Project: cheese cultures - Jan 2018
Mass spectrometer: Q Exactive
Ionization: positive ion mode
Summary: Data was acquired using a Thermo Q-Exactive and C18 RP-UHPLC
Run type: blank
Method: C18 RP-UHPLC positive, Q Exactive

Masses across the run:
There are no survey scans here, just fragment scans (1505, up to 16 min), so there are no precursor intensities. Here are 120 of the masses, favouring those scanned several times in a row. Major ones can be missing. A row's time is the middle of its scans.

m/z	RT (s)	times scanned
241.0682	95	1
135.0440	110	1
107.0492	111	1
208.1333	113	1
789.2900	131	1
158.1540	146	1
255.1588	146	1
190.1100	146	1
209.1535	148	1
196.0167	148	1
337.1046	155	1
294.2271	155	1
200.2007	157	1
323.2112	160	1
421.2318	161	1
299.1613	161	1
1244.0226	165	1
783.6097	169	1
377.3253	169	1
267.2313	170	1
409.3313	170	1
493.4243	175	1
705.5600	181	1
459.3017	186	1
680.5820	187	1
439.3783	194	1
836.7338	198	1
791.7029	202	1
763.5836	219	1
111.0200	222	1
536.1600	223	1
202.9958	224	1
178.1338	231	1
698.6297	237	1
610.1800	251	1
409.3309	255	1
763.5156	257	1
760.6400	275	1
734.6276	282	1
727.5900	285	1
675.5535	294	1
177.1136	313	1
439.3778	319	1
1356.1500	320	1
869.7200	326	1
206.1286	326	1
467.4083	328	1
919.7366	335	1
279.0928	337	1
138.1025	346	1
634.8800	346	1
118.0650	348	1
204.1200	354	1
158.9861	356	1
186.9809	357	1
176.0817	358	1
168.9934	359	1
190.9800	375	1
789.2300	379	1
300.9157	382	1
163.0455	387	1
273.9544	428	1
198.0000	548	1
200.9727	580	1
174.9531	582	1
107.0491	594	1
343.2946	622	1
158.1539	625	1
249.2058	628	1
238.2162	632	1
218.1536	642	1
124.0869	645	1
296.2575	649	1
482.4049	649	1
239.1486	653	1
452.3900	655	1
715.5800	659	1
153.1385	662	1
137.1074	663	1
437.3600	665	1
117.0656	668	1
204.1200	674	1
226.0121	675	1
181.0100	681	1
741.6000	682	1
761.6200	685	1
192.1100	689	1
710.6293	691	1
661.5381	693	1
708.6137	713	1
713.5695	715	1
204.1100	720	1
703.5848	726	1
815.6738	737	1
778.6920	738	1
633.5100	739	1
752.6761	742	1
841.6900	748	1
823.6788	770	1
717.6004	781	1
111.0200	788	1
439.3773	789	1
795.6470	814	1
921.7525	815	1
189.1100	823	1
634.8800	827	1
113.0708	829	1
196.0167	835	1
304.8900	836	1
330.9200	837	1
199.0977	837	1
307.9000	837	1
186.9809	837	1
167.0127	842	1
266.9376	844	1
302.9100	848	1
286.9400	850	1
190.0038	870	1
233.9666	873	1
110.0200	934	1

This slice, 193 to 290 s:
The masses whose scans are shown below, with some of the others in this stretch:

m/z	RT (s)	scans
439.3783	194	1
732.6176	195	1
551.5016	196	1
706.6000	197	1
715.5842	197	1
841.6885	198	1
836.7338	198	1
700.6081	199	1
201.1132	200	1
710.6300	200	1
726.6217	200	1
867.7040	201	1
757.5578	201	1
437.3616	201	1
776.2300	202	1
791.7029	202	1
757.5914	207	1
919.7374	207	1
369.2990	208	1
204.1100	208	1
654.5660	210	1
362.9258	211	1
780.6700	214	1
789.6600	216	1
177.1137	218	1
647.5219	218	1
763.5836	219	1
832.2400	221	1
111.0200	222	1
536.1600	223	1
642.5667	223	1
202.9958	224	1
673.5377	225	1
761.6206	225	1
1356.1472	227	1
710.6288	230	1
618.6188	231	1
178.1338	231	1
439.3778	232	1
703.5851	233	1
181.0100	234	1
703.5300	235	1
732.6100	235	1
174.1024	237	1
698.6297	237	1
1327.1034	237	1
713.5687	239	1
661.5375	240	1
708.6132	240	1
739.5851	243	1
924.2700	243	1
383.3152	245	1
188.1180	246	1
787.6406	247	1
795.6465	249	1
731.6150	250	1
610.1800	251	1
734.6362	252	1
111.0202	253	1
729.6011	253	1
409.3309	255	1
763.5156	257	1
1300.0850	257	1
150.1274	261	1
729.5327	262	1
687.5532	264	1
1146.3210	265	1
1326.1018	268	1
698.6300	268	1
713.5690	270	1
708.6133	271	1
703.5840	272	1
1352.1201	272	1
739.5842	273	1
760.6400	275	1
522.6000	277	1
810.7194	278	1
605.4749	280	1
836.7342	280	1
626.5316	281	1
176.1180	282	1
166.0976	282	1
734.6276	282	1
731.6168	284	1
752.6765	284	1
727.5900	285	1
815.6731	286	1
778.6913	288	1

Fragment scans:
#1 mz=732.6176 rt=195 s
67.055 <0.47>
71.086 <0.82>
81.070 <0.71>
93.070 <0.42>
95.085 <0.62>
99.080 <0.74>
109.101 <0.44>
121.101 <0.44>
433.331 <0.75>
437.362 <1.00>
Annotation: [M+NH4]+ of TG 42:4, C45H78O6 (rule-based lipid annotation).
Peak assignments:
- 67.055 C5H7+
- 71.086 C5H11+
- 81.070 C6H9+
- 93.070 C7H9+
- 95.085 C7H11+
- 99.080 C6H11O+
- 109.101 C8H13+
- 121.101 C9H13+
- 433.331 C27H45O4+
- 437.362 C27H49O4+

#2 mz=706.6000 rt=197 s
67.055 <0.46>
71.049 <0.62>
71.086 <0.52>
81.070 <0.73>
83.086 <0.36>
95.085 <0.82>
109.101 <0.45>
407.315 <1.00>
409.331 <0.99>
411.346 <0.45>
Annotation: Ion formula C41H81NNaO6+; adduct and structure open. Another ion of the same compound would help confirm this.
Peak assignments:
- 67.055 C5H7+
- 71.049 C4H7O+
- 71.086 C5H11+
- 81.070 C6H9+
- 83.086 C6H11+
- 95.085 C7H11+
- 109.101 C8H13+
- 407.315 C23H44NaO4+

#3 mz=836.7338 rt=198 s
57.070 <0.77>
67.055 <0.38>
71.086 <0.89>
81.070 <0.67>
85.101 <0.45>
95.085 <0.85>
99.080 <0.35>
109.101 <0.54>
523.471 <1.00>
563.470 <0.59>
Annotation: Ion formula probably C51H98NO7+.
Peak assignments:
- 57.070 C4H9+
- 67.055 C5H7+
- 71.086 C5H11+
- 81.070 C6H9+
- 85.101 C6H13+
- 95.085 C7H11+
- 99.080 C6H11O+
- 109.101 C8H13+
- 523.471 C33H63O4+
- 563.470 C35H63O5+

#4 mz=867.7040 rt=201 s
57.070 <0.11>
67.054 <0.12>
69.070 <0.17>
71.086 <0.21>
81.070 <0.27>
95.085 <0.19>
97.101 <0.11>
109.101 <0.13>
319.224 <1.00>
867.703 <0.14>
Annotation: Likely formula C53H96O7 ([M+Na]+, ion C53H96NaO7+). A better scan would help confirm this.
Peak assignments:
- 57.070 C4H9+
- 67.054 C5H7+
- 69.070 C5H9+
- 71.086 C5H11+
- 81.070 C6H9+
- 95.085 C7H11+
- 97.101 C7H13+
- 109.101 C8H13+
- 319.224 C18H32NaO3+
- 867.703 precursor

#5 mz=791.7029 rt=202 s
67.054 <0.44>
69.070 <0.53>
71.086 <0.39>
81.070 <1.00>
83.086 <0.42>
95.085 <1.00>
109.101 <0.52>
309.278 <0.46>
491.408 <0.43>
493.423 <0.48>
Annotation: Fragments with one fitting formula: 109.101 C8H13+, 95.085 C7H11+, 83.086 C6H11+, 81.070 C6H9+, 71.086 C5H11+, 69.070 C5H9+, 67.054 C5H7+. No formula scored well. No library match.

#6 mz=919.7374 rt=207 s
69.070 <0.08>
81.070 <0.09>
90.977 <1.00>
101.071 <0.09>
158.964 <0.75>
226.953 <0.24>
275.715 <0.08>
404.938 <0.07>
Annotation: Fragments with one fitting formula: 101.071 C4H9N2O+, 81.070 C6H9+, 69.070 C5H9+. No formula scored well. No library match.

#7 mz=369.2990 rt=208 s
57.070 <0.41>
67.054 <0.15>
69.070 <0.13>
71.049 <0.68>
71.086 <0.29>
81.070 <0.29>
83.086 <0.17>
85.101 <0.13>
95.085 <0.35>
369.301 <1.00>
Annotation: Ion formula probably C22H41O4+.
Peak assignments:
- 57.070 C4H9+
- 67.054 C5H7+
- 69.070 C5H9+
- 71.049 C4H7O+
- 71.086 C5H11+
- 81.070 C6H9+
- 83.086 C6H11+
- 85.101 C6H13+
- 95.085 C7H11+
- 369.301 precursor

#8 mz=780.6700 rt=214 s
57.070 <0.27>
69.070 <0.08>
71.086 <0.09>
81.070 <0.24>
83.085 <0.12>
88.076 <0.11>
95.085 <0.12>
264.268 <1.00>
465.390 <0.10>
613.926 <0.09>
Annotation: Ion formula probably C47H90NO7+.
Peak assignments:
- 57.070 C4H9+
- 69.070 C5H9+
- 71.086 C5H11+
- 81.070 C6H9+
- 83.085 C6H11+
- 95.085 C7H11+
- 264.268 C18H34N+

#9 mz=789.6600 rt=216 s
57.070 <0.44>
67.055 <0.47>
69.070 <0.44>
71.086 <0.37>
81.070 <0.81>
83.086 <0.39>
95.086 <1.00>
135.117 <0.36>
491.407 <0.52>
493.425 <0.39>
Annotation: Likely formula C56H84O2 ([M+H]+, ion C56H85O2+).
Peak assignments:
- 57.070 C4H9+
- 67.055 C5H7+
- 69.070 C5H9+
- 71.086 C5H11+
- 81.070 C6H9+
- 83.086 C6H11+
- 95.086 C7H11+
- 135.117 C10H15+

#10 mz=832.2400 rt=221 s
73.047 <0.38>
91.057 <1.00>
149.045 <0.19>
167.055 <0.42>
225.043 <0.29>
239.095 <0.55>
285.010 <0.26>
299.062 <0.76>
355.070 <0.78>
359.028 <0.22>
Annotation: Reads as siloxane background ion.

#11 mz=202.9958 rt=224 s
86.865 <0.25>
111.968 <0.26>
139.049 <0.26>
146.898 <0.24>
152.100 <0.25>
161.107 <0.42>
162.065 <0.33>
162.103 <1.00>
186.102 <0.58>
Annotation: No formula scored well. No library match.

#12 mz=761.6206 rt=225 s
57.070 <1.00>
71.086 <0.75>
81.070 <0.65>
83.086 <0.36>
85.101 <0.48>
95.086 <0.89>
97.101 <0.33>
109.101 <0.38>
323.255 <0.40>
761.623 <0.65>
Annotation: Fragments with one fitting formula: 109.101 C8H13+, 97.101 C7H13+, 95.086 C7H11+, 85.101 C6H13+, 83.086 C6H11+, 81.070 C6H9+, 71.086 C5H11+, 57.070 C4H9+. No formula scored well. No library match.

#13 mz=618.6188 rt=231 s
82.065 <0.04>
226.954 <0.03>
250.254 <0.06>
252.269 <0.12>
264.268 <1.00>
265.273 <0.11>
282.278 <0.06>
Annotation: Cer 18:1;O2/23:0, C41H81NO3, [M+H-H2O]+; ceramide by its class-specific fragments. Double-bond positions are not determined.
Peak assignments:
- 82.065 C5H8N+
- 250.254 C17H32N+
- 252.269 C17H34N+
- 264.268 C18H34N+
- 282.278 C18H36NO+

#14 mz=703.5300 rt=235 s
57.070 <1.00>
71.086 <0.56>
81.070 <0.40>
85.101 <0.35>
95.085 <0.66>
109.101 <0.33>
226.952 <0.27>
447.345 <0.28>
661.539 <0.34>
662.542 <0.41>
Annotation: Fragments with one fitting formula: 109.101 C8H13+, 95.085 C7H11+, 85.101 C6H13+, 81.070 C6H9+, 71.086 C5H11+, 57.070 C4H9+. Formula candidates: C38H75N2O7S+ 0.09. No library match.

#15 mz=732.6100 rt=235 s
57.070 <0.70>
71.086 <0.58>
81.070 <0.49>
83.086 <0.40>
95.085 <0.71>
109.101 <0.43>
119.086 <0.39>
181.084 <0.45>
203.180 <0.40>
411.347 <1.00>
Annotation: Ion formula probably C45H82NO6+.
Peak assignments:
- 57.070 C4H9+
- 71.086 C5H11+
- 81.070 C6H9+
- 83.086 C6H11+
- 95.085 C7H11+
- 109.101 C8H13+
- 119.086 C9H11+
- 203.180 C15H23+
- 411.347 C25H47O4+

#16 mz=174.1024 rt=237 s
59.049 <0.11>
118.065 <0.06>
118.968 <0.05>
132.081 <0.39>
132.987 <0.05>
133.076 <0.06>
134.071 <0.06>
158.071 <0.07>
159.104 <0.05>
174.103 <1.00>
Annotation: Ion formula C10H12N3+; adduct and structure open.
Peak assignments:
- 118.065 C8H8N+
- 132.081 C9H10N+
- 133.076 C8H9N2+
- 134.071 C7H8N3+
- 158.071 C9H8N3+
- 174.103 precursor

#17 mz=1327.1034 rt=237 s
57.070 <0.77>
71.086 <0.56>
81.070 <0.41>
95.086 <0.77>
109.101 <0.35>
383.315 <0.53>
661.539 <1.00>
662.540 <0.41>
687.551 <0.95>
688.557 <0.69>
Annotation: Fragments with one fitting formula: 109.101 C8H13+, 95.086 C7H11+, 81.070 C6H9+, 71.086 C5H11+, 57.070 C4H9+. No formula scored well. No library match.

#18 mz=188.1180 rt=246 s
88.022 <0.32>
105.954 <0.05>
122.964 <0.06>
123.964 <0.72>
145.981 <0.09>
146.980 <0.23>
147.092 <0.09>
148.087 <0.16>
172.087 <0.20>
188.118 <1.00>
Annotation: Ion formula probably C11H14N3+. This spectrum alone may not be enough to confirm it.

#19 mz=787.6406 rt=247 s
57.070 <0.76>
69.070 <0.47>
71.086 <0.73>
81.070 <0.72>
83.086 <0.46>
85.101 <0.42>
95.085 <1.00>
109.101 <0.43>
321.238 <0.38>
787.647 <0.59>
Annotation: Likely formula C47H88O7 ([M+Na]+, ion C47H88NaO7+).
Peak assignments:
- 57.070 C4H9+
- 69.070 C5H9+
- 71.086 C5H11+
- 81.070 C6H9+
- 83.086 C6H11+
- 85.101 C6H13+
- 95.085 C7H11+
- 109.101 C8H13+
- 787.647 precursor

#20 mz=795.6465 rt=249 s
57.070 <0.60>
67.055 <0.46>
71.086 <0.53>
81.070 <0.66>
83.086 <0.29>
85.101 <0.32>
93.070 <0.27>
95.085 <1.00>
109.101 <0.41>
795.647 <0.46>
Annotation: Fragments with one fitting formula: 109.101 C8H13+, 95.085 C7H11+, 93.070 C7H9+, 85.101 C6H13+, 83.086 C6H11+, 81.070 C6H9+, 71.086 C5H11+, 67.055 C5H7+, 57.070 C4H9+. No formula scored well. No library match.

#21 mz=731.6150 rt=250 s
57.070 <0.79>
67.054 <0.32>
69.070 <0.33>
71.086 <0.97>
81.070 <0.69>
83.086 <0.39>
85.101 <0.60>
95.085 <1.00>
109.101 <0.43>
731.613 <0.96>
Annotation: Ion formula probably C44H84NaO6+.
Peak assignments:
- 57.070 C4H9+
- 67.054 C5H7+
- 69.070 C5H9+
- 71.086 C5H11+
- 81.070 C6H9+
- 83.086 C6H11+
- 85.101 C6H13+
- 95.085 C7H11+
- 109.101 C8H13+
- 731.613 precursor

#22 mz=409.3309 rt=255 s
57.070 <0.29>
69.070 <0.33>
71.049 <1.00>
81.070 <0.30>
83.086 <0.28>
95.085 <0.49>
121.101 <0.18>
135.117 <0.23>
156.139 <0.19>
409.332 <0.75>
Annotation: Ion formula C25H45O4+; adduct and structure open.
Peak assignments:
- 57.070 C4H9+
- 69.070 C5H9+
- 71.049 C4H7O+
- 81.070 C6H9+
- 83.086 C6H11+
- 95.085 C7H11+
- 121.101 C9H13+
- 135.117 C10H15+
- 409.332 precursor

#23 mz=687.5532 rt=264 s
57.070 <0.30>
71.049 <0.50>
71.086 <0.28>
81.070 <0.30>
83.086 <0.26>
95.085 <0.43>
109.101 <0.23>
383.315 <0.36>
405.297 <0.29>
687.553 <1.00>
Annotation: Ion formula C41H76NaO6+; adduct and structure open.
Peak assignments:
- 57.070 C4H9+
- 71.049 C4H7O+
- 71.086 C5H11+
- 81.070 C6H9+
- 83.086 C6H11+
- 95.085 C7H11+
- 109.101 C8H13+
- 405.297 C23H42NaO4+
- 687.553 precursor

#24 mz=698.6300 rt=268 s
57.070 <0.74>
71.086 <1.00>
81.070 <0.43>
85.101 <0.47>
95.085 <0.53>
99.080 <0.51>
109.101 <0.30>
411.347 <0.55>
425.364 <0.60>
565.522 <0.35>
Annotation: Ion formula C42H84NO6+; adduct and structure open.
Peak assignments:
- 57.070 C4H9+
- 71.086 C5H11+
- 81.070 C6H9+
- 85.101 C6H13+
- 95.085 C7H11+
- 99.080 C6H11O+
- 109.101 C8H13+
- 411.347 C25H47O4+
- 425.364 C26H49O4+
- 565.522 C39H67NO+•

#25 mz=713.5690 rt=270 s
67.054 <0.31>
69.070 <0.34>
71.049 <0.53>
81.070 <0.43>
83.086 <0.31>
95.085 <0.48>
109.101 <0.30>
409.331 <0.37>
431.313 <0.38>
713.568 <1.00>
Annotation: Ion formula C43H78NaO6+; adduct and structure open.
Peak assignments:
- 67.054 C5H7+
- 69.070 C5H9+
- 71.049 C4H7O+
- 81.070 C6H9+
- 83.086 C6H11+
- 95.085 C7H11+
- 109.101 C8H13+
- 713.568 precursor

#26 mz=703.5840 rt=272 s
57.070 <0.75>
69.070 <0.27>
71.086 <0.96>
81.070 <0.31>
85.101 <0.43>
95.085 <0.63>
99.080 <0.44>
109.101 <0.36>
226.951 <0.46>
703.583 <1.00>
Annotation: Ion formula probably C42H80NaO6+.
Peak assignments:
- 57.070 C4H9+
- 69.070 C5H9+
- 71.086 C5H11+
- 81.070 C6H9+
- 85.101 C6H13+
- 95.085 C7H11+
- 99.080 C6H11O+
- 109.101 C8H13+
- 703.583 precursor

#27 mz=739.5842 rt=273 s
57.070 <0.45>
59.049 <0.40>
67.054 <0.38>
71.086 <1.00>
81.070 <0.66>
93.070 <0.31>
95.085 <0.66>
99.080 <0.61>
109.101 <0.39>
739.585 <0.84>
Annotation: Likely formula C45H80O6 ([M+Na]+, ion C45H80NaO6+).
Peak assignments:
- 57.070 C4H9+
- 59.049 C3H7O+
- 67.054 C5H7+
- 71.086 C5H11+
- 81.070 C6H9+
- 93.070 C7H9+
- 95.085 C7H11+
- 99.080 C6H11O+
- 109.101 C8H13+
- 739.585 precursor

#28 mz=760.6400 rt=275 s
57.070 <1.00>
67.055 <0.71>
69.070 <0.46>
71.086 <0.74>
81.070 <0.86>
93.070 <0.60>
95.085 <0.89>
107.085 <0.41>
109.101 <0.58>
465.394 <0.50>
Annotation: Ion formula probably C47H86NO6+.
Peak assignments:
- 57.070 C4H9+
- 67.055 C5H7+
- 69.070 C5H9+
- 71.086 C5H11+
- 81.070 C6H9+
- 93.070 C7H9+
- 95.085 C7H11+
- 107.085 C8H11+
- 109.101 C8H13+
- 465.394 C29H53O4+

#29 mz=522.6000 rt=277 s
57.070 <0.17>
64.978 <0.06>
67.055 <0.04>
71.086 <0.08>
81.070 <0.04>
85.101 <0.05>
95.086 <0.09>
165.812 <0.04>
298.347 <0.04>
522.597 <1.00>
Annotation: Likely formula C36H75N ([M+H]+, ion C36H76N+). Likely class: Organonitrogen compounds.
Peak assignments:
- 57.070 C4H9+
- 71.086 C5H11+
- 85.101 C6H13+
- 298.347 C20H44N+
- 522.597 precursor

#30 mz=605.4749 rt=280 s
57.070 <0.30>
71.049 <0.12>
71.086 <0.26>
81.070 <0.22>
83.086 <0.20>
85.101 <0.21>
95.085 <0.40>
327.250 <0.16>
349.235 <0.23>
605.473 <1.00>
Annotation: Likely formula C35H66O6 ([M+Na]+, ion C35H66NaO6+). Likely class: Glycerolipids.
Peak assignments:
- 57.070 C4H9+
- 71.049 C4H7O+
- 71.086 C5H11+
- 81.070 C6H9+
- 83.086 C6H11+
- 85.101 C6H13+
- 95.085 C7H11+
- 327.250 C17H36NaO4+
- 349.235 C19H34NaO4+
- 605.473 precursor

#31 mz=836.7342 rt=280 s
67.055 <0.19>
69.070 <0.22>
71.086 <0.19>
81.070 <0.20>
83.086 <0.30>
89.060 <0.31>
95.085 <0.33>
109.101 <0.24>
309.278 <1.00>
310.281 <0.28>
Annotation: Likely formula C51H94O7 ([M+NH4]+, ion C51H98NO7+).
Peak assignments:
- 67.055 C5H7+
- 69.070 C5H9+
- 71.086 C5H11+
- 81.070 C6H9+
- 83.086 C6H11+
- 95.085 C7H11+
- 109.101 C8H13+
- 309.278 C20H37O2+

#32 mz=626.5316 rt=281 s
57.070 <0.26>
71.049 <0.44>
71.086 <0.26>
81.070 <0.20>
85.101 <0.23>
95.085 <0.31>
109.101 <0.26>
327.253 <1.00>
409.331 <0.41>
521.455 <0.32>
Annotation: Likely formula C37H68O6 ([M+NH4]+, ion C37H72NO6+).
Peak assignments:
- 57.070 C4H9+
- 71.049 C4H7O+
- 71.086 C5H11+
- 81.070 C6H9+
- 85.101 C6H13+
- 95.085 C7H11+
- 109.101 C8H13+
- 327.253 C19H35O4+
- 409.331 C25H45O4+
- 521.455 C33H61O4+

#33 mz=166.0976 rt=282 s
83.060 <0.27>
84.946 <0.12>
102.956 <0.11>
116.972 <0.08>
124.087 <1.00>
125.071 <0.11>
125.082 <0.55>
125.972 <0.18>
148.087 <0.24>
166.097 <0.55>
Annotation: Likely formula C8H11N3O ([M+H]+, ion C8H12N3O+).
Peak assignments:
- 83.060 C4H7N2+
- 124.087 C6H10N3+
- 125.071 C6H9N2O+
- 148.087 C8H10N3+
- 166.097 precursor

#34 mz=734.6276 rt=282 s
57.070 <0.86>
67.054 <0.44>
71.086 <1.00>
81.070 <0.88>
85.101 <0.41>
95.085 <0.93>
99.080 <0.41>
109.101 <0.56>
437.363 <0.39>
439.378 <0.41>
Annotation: [M+NH4]+ of TG 42:3, C45H80O6 (rule-based lipid annotation).
Peak assignments:
- 57.070 C4H9+
- 67.054 C5H7+
- 71.086 C5H11+
- 81.070 C6H9+
- 85.101 C6H13+
- 95.085 C7H11+
- 99.080 C6H11O+
- 109.101 C8H13+
- 437.363 C27H49O4+
- 439.378 C27H51O4+

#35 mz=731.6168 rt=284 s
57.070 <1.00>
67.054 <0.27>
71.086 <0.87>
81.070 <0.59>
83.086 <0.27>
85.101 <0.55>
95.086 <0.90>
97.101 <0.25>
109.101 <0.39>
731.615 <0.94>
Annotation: Ion formula probably C44H84NaO6+.
Peak assignments:
- 57.070 C4H9+
- 67.054 C5H7+
- 71.086 C5H11+
- 81.070 C6H9+
- 83.086 C6H11+
- 85.101 C6H13+
- 95.086 C7H11+
- 97.101 C7H13+
- 109.101 C8H13+
- 731.615 precursor

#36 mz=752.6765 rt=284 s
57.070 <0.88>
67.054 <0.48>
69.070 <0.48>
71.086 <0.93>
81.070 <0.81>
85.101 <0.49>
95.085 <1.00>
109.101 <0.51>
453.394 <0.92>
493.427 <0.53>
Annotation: triacylglycerol; TG 43:1; C46H86O6; [M+NH4]+.
Peak assignments:
- 57.070 C4H9+
- 67.054 C5H7+
- 69.070 C5H9+
- 71.086 C5H11+
- 81.070 C6H9+
- 85.101 C6H13+
- 95.085 C7H11+
- 109.101 C8H13+
- 453.394 C28H53O4+
- 493.427 C31H57O4+

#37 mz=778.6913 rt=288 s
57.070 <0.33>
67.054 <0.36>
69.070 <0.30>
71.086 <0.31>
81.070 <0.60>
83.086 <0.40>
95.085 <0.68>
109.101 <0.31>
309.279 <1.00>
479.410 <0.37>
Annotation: Likely formula C48H88O6 ([M+NH4]+, ion C48H92NO6+).
Peak assignments:
- 57.070 C4H9+
- 67.054 C5H7+
- 69.070 C5H9+
- 71.086 C5H11+
- 81.070 C6H9+
- 83.086 C6H11+
- 95.085 C7H11+
- 109.101 C8H13+
- 309.279 C20H37O2+
- 479.410 C30H55O4+

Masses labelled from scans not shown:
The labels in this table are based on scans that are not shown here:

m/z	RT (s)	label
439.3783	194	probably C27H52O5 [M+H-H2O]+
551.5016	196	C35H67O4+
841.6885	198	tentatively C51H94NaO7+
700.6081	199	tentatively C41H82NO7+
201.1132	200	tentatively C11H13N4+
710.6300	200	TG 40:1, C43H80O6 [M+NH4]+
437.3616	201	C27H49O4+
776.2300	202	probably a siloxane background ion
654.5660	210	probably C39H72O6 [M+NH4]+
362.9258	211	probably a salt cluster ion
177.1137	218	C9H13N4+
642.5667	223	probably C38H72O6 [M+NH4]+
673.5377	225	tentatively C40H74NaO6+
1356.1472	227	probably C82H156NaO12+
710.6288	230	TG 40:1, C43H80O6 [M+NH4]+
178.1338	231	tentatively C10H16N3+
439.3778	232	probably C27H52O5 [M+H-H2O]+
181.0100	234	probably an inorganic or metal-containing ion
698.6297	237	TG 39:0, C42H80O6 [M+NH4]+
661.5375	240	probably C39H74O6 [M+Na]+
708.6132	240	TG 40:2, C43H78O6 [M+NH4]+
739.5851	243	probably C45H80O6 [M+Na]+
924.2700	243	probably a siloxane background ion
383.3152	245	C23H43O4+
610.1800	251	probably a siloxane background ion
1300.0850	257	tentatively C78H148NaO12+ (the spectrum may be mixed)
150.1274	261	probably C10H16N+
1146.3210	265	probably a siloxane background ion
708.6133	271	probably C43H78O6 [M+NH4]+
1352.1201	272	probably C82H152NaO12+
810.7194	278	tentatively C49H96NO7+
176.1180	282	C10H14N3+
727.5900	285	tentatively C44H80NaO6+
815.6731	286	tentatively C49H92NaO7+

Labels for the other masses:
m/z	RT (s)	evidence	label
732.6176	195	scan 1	TG 42:4, C45H78O6 [M+NH4]+
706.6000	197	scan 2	probably C41H81NNaO6+
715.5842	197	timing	probably [M+Na]+ of the molecule that gives 710.6300 (TG 40:1)
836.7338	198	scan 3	tentatively C51H98NO7+
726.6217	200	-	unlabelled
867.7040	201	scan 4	probably C53H96O7 [M+Na]+
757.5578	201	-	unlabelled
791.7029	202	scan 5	unlabelled
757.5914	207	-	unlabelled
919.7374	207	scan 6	unlabelled
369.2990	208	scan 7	tentatively C22H41O4+
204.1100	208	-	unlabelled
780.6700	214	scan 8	tentatively C47H90NO7+
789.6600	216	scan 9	probably C56H84O2 [M+H]+
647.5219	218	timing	probably [M+Na]+ of the molecule that gives 642.5667 (C38H72O6)
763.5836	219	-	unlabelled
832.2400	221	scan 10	probably a siloxane background ion
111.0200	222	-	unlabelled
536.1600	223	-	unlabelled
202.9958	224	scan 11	unlabelled
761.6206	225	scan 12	unlabelled
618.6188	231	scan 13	Cer 18:1;O2/23:0, C41H81NO3 [M+H-H2O]+
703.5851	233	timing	probably [M+Na]+ of the molecule that gives 698.6297 (TG 39:0)
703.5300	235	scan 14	unlabelled
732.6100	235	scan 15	tentatively C45H82NO6+
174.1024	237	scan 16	C10H12N3+
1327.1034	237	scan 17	unlabelled
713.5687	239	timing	probably [M+Na]+ of the molecule that gives 708.6132 (TG 40:2)
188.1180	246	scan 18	tentatively C11H14N3+
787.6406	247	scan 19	probably C47H88O7 [M+Na]+
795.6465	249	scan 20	unlabelled
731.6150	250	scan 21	tentatively C44H84NaO6+
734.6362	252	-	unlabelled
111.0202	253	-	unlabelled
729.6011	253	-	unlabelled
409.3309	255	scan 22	C25H45O4+
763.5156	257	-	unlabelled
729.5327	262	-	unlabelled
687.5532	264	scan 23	C41H76NaO6+
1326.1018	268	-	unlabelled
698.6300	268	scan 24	C42H84NO6+
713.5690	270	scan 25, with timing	probably [M+Na]+ of the molecule that gives 708.6133 (C43H78O6)
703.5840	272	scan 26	tentatively C42H80NaO6+
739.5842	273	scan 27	probably C45H80O6 [M+Na]+
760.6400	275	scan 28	tentatively C47H86NO6+
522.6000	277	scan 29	probably C36H75N [M+H]+
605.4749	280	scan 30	probably C35H66O6 [M+Na]+
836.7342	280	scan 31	probably C51H94O7 [M+NH4]+
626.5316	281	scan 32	probably C37H68O6 [M+NH4]+
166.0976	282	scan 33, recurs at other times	probably C8H11N3O [M+H]+ (perhaps background, or a peak's tail)
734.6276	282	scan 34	TG 42:3, C45H80O6 [M+NH4]+
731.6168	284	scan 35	tentatively C44H84NaO6+
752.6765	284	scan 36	TG 43:1, C46H86O6 [M+NH4]+
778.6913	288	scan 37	probably C48H88O6 [M+NH4]+

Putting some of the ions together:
- At 200 s, 2 masses probably come from one molecule, TG 40:1 (C43H80O6): 710.6300 [M+NH4]+ and 715.5842 [M+Na]+.
- At 223 s, 2 masses probably come from one molecule, C38H72O6: 642.5667 [M+NH4]+ and 647.5219 [M+Na]+.
- At 237 s, 2 masses probably come from one molecule, TG 39:0 (C42H80O6): 698.6297 [M+NH4]+ and 703.5851 [M+Na]+.
- At 240 s, 2 masses probably come from one molecule, TG 40:2 (C43H78O6): 708.6132 [M+NH4]+ and 713.5687 [M+Na]+.
- At 271 s, 2 masses probably come from one molecule, C43H78O6: 708.6133 [M+NH4]+ and 713.5690 [M+Na]+.